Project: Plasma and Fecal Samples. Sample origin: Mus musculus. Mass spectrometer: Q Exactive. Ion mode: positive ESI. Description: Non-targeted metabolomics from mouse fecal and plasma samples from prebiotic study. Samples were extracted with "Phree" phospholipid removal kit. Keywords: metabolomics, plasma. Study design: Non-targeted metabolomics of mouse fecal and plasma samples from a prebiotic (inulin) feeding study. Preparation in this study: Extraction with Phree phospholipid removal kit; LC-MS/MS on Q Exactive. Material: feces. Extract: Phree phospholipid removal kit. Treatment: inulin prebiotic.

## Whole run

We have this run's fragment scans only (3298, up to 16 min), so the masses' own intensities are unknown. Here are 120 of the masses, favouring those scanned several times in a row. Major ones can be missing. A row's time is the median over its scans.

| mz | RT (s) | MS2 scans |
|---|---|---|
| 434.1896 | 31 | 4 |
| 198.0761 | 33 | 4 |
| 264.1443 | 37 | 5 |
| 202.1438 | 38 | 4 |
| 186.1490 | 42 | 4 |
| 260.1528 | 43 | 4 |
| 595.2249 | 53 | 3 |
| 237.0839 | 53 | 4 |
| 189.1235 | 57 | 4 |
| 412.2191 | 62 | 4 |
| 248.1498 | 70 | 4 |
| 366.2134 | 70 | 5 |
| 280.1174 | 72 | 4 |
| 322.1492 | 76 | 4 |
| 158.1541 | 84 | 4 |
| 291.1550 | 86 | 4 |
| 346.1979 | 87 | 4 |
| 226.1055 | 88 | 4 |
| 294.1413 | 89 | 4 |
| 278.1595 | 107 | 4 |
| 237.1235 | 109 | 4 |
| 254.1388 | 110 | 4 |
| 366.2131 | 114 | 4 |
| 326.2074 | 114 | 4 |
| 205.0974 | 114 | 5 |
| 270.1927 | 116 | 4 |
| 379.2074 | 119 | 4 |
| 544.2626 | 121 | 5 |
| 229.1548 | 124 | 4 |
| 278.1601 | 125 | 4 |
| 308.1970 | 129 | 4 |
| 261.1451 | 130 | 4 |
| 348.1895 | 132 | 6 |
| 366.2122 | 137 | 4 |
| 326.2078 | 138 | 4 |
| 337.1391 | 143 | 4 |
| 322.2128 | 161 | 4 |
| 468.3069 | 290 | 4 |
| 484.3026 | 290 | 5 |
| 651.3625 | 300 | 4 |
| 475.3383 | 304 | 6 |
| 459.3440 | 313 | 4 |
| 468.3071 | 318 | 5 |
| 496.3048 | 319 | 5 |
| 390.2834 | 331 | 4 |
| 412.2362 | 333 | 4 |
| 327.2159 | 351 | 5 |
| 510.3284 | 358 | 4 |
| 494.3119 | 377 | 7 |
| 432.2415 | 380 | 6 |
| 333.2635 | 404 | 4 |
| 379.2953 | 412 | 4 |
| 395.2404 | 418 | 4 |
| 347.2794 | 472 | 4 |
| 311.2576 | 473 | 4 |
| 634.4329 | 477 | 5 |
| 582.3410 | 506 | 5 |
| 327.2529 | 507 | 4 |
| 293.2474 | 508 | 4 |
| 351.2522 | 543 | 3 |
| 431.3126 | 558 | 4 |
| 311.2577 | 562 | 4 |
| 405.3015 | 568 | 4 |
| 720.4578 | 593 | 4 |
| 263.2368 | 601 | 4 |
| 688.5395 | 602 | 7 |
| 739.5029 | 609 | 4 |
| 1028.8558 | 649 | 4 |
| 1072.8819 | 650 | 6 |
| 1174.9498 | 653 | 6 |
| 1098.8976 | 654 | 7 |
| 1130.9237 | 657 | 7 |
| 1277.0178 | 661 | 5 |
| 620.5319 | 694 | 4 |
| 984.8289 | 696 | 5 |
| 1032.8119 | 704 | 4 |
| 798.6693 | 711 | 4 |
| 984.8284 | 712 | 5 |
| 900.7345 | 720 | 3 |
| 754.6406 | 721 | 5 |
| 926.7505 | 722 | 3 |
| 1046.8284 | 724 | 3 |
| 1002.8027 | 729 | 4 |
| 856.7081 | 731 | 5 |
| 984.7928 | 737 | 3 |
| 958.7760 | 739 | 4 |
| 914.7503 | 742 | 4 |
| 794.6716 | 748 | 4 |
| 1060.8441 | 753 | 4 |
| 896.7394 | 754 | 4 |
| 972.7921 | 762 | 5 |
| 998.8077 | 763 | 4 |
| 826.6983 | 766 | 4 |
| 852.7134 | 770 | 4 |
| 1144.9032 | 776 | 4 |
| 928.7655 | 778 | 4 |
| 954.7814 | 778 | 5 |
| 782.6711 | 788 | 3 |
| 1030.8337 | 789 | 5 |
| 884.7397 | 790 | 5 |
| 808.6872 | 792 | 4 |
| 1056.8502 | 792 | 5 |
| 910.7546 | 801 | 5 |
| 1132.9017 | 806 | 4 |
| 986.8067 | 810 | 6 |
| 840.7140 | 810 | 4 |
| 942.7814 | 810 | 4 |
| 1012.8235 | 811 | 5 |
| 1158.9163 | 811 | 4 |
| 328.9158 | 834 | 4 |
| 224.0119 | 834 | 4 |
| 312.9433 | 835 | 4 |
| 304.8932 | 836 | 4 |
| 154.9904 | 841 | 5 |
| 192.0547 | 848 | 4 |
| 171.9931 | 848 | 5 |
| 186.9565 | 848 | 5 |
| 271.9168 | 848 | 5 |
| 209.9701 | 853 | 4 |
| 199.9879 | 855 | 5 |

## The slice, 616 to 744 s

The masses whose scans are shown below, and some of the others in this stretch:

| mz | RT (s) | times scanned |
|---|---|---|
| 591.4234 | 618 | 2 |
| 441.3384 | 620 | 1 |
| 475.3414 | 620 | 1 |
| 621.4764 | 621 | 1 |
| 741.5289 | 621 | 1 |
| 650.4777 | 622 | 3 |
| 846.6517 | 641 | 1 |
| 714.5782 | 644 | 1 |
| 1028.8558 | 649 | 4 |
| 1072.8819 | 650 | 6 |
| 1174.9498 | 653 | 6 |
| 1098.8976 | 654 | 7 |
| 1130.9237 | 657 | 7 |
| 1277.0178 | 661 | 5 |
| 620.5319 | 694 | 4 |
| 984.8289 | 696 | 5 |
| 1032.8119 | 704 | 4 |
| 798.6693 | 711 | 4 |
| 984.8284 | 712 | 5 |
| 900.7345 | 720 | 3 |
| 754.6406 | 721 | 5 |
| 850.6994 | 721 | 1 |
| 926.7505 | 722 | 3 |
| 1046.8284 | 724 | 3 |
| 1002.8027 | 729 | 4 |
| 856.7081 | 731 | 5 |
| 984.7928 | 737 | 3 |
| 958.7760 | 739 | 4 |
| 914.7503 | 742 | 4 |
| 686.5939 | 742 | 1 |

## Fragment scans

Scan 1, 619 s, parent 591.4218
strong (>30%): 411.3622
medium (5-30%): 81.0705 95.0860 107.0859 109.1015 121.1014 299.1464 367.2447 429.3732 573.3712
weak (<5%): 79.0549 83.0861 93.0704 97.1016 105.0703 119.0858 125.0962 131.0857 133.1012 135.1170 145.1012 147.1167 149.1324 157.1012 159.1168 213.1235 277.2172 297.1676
By mass alone: 121.1014 C9H13+, 109.1015 C8H13+, 107.0859 C8H11+, 95.0860 C7H11+, 81.0705 C6H9+. Tentative formulas, best first: C30H59N2O9+ 0.39. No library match.

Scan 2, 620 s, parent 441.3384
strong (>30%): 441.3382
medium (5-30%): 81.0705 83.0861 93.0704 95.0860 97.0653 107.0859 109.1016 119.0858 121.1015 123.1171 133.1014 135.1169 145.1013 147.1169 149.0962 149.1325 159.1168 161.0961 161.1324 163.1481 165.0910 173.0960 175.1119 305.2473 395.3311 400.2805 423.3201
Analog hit: enoxolone | CC1(C(=O)O)CCC2(C)CCC3(C)C(=CC(=O)C4C5(C)CCC(O)C(C)(C)C5CCC43C)C2C1 | [M+H-H2O]+ | delta -12.0000 | -C. That gives C29H45O3+. The link is tentative.
Peak formulas, by exact mass: 441.3382: precursor; 395.3311: C28H43O+; 175.1119: C12H15O+; 163.1481: C12H19+; 161.1324: C12H17+; 161.0961: C11H13O+; 159.1168: C12H15+; 149.1325: C11H17+; 149.0962: C10H13O+; 147.1169: C11H15+; 145.1013: C11H13+; 135.1169: C10H15+; 133.1014: C10H13+; 123.1171: C9H15+; 121.1015: C9H13+; 119.0858: C9H11+; 109.1016: C8H13+; 107.0859: C8H11+; 97.0653: C6H9O+; 95.0860: C7H11+; 93.0704: C7H9+; 83.0861: C6H11+; 81.0705: C6H9+

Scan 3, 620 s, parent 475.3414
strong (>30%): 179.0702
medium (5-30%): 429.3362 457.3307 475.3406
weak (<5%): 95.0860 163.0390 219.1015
Composition C29H47O5+; not identified further. (p = 0.99).
Peak formulas, by exact mass: 475.3406: precursor; 457.3307: C29H45O4+; 429.3362: C28H45O3+; 219.1015: C13H15O3+; 179.0702: C10H11O3+

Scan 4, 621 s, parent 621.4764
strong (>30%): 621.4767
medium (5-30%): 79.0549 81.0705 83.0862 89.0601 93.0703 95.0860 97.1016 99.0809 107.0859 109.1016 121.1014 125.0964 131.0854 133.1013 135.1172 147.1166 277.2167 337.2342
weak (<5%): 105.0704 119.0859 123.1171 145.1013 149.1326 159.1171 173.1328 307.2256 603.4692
By mass alone: 173.1328 C13H17+, 159.1171 C12H15+, 149.1326 C11H17+, 147.1166 C11H15+, 145.1013 C11H13+, 135.1172 C10H15+, 133.1013 C10H13+, 131.0854 C10H11+, 125.0964 C8H13O+, 123.1171 C9H15+, 121.1014 C9H13+, 119.0859 C9H11+, 109.1016 C8H13+, 107.0859 C8H11+, 105.0704 C8H9+, 99.0809 C6H11O+, 97.1016 C7H13+, 95.0860 C7H11+, 93.0703 C7H9+, 89.0601 C4H9O2+, 83.0862 C6H11+, 81.0705 C6H9+, 79.0549 C6H7+. No confident formula. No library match.

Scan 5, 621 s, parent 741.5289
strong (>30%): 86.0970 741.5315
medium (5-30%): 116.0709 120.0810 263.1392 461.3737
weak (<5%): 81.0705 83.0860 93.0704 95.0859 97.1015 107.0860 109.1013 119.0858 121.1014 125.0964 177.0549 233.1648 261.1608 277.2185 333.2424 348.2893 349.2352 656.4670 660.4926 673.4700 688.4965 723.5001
By mass alone: 120.0810 C8H10N+, 116.0709 C5H10NO2+, 107.0860 C8H11+, 95.0859 C7H11+, 86.0970 C5H12N+, 81.0705 C6H9+. No confident formula. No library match.

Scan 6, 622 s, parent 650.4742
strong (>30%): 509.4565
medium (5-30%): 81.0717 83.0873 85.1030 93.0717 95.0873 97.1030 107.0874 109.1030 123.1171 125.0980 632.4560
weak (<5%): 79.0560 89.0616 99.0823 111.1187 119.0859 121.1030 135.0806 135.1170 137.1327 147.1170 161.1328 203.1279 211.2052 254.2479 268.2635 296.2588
Level 3: PE 29:0 | C34H68NO8P | [M+H]+.
Peak formulas, by exact mass: 509.4565: C32H61O4+; 137.1327: C10H17+; 123.1171: C9H15+

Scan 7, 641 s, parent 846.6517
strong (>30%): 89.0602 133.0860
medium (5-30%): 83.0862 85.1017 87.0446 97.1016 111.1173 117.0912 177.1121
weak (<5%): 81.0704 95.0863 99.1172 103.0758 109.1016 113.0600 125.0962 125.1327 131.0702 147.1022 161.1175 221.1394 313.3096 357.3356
Ion C43H92NO14+, likely [M+NH4]+ of C43H88O14; structure open. (p = 0.89). Likely class: Organooxygen compounds.
Peak formulas, by exact mass: 313.3096: C20H41O2+; 177.1121: C8H17O4+; 133.0860: C6H13O3+; 131.0702: C6H11O3+; 117.0912: C6H13O2+; 111.1173: C8H15+; 97.1016: C7H13+; 89.0602: C4H9O2+; 87.0446: C4H7O2+; 85.1017: C6H13+; 83.0862: C6H11+

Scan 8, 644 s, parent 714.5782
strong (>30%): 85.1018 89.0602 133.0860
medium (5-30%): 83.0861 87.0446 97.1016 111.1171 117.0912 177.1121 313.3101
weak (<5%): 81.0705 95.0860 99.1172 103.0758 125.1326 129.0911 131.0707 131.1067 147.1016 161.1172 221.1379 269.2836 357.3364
By mass alone: 133.0860 C6H13O3+, 117.0912 C6H13O2+, 111.1171 C8H15+, 97.1016 C7H13+, 89.0602 C4H9O2+, 87.0446 C4H7O2+, 85.1018 C6H13+, 83.0861 C6H11+. No confident formula. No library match.

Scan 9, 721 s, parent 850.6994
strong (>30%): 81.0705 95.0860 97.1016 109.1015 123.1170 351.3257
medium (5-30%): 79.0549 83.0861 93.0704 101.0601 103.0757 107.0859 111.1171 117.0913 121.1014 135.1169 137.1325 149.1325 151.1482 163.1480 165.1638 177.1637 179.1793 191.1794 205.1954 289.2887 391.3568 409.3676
By mass alone: 165.1638 C12H21+, 163.1480 C12H19+, 151.1482 C11H19+, 149.1325 C11H17+, 137.1325 C10H17+, 135.1169 C10H15+, 123.1170 C9H15+, 121.1014 C9H13+, 117.0913 C6H13O2+, 111.1171 C8H15+, 109.1015 C8H13+, 107.0859 C8H11+, 103.0757 C5H11O2+, 101.0601 C5H9O2+, 97.1016 C7H13+, 95.0860 C7H11+, 93.0704 C7H9+, 83.0861 C6H11+, 81.0705 C6H9+, 79.0549 C6H7+. No confident formula. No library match.

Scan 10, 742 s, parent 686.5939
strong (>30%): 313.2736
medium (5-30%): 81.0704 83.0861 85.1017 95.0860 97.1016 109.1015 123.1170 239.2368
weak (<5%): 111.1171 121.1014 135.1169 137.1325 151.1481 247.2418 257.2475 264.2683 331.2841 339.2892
Ion C40H80NO7+, likely [M+NH4]+ of C40H76O7; structure open. (p = 0.83).
Peak formulas, by exact mass: 313.2736: C19H37O3+; 239.2368: C16H31O+; 135.1169: C10H15+; 123.1170: C9H15+; 109.1015: C8H13+; 97.1016: C7H13+; 95.0860: C7H11+; 85.1017: C6H13+; 83.0861: C6H11+; 81.0704: C6H9+

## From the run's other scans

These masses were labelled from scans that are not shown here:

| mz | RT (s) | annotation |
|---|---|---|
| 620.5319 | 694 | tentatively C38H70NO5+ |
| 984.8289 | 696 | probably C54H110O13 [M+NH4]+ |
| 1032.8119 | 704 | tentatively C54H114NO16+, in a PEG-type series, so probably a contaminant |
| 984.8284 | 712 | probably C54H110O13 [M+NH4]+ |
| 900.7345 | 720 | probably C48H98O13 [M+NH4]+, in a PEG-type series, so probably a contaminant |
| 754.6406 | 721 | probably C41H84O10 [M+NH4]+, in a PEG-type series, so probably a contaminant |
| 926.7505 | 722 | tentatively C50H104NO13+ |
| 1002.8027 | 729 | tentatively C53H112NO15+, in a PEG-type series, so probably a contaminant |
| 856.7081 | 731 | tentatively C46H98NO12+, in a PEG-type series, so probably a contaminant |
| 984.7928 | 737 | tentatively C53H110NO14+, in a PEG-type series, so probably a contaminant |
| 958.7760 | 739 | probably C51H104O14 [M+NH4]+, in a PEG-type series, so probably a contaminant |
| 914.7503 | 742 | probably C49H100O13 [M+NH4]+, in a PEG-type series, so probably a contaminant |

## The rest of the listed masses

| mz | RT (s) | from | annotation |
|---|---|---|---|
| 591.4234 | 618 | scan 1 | unknown |
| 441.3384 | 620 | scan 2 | C29H45O3+ |
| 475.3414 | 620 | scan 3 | C29H47O5+ |
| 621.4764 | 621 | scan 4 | unknown |
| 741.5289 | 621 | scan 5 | unknown |
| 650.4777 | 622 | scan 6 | PE 29:0, C34H68NO8P [M+H]+ |
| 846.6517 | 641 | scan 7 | probably C43H88O14 [M+NH4]+ |
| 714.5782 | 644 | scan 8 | unknown |
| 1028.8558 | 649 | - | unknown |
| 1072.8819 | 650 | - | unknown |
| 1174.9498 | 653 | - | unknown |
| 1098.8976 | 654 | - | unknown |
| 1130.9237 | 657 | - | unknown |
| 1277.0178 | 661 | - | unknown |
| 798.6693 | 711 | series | probably an ethoxylated polymer, in a series with steps of C2H4O |
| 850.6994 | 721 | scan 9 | unknown |
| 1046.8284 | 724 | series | probably an ethoxylated polymer, in a series with steps of C2H4O |
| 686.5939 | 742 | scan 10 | probably C40H76O7 [M+NH4]+ |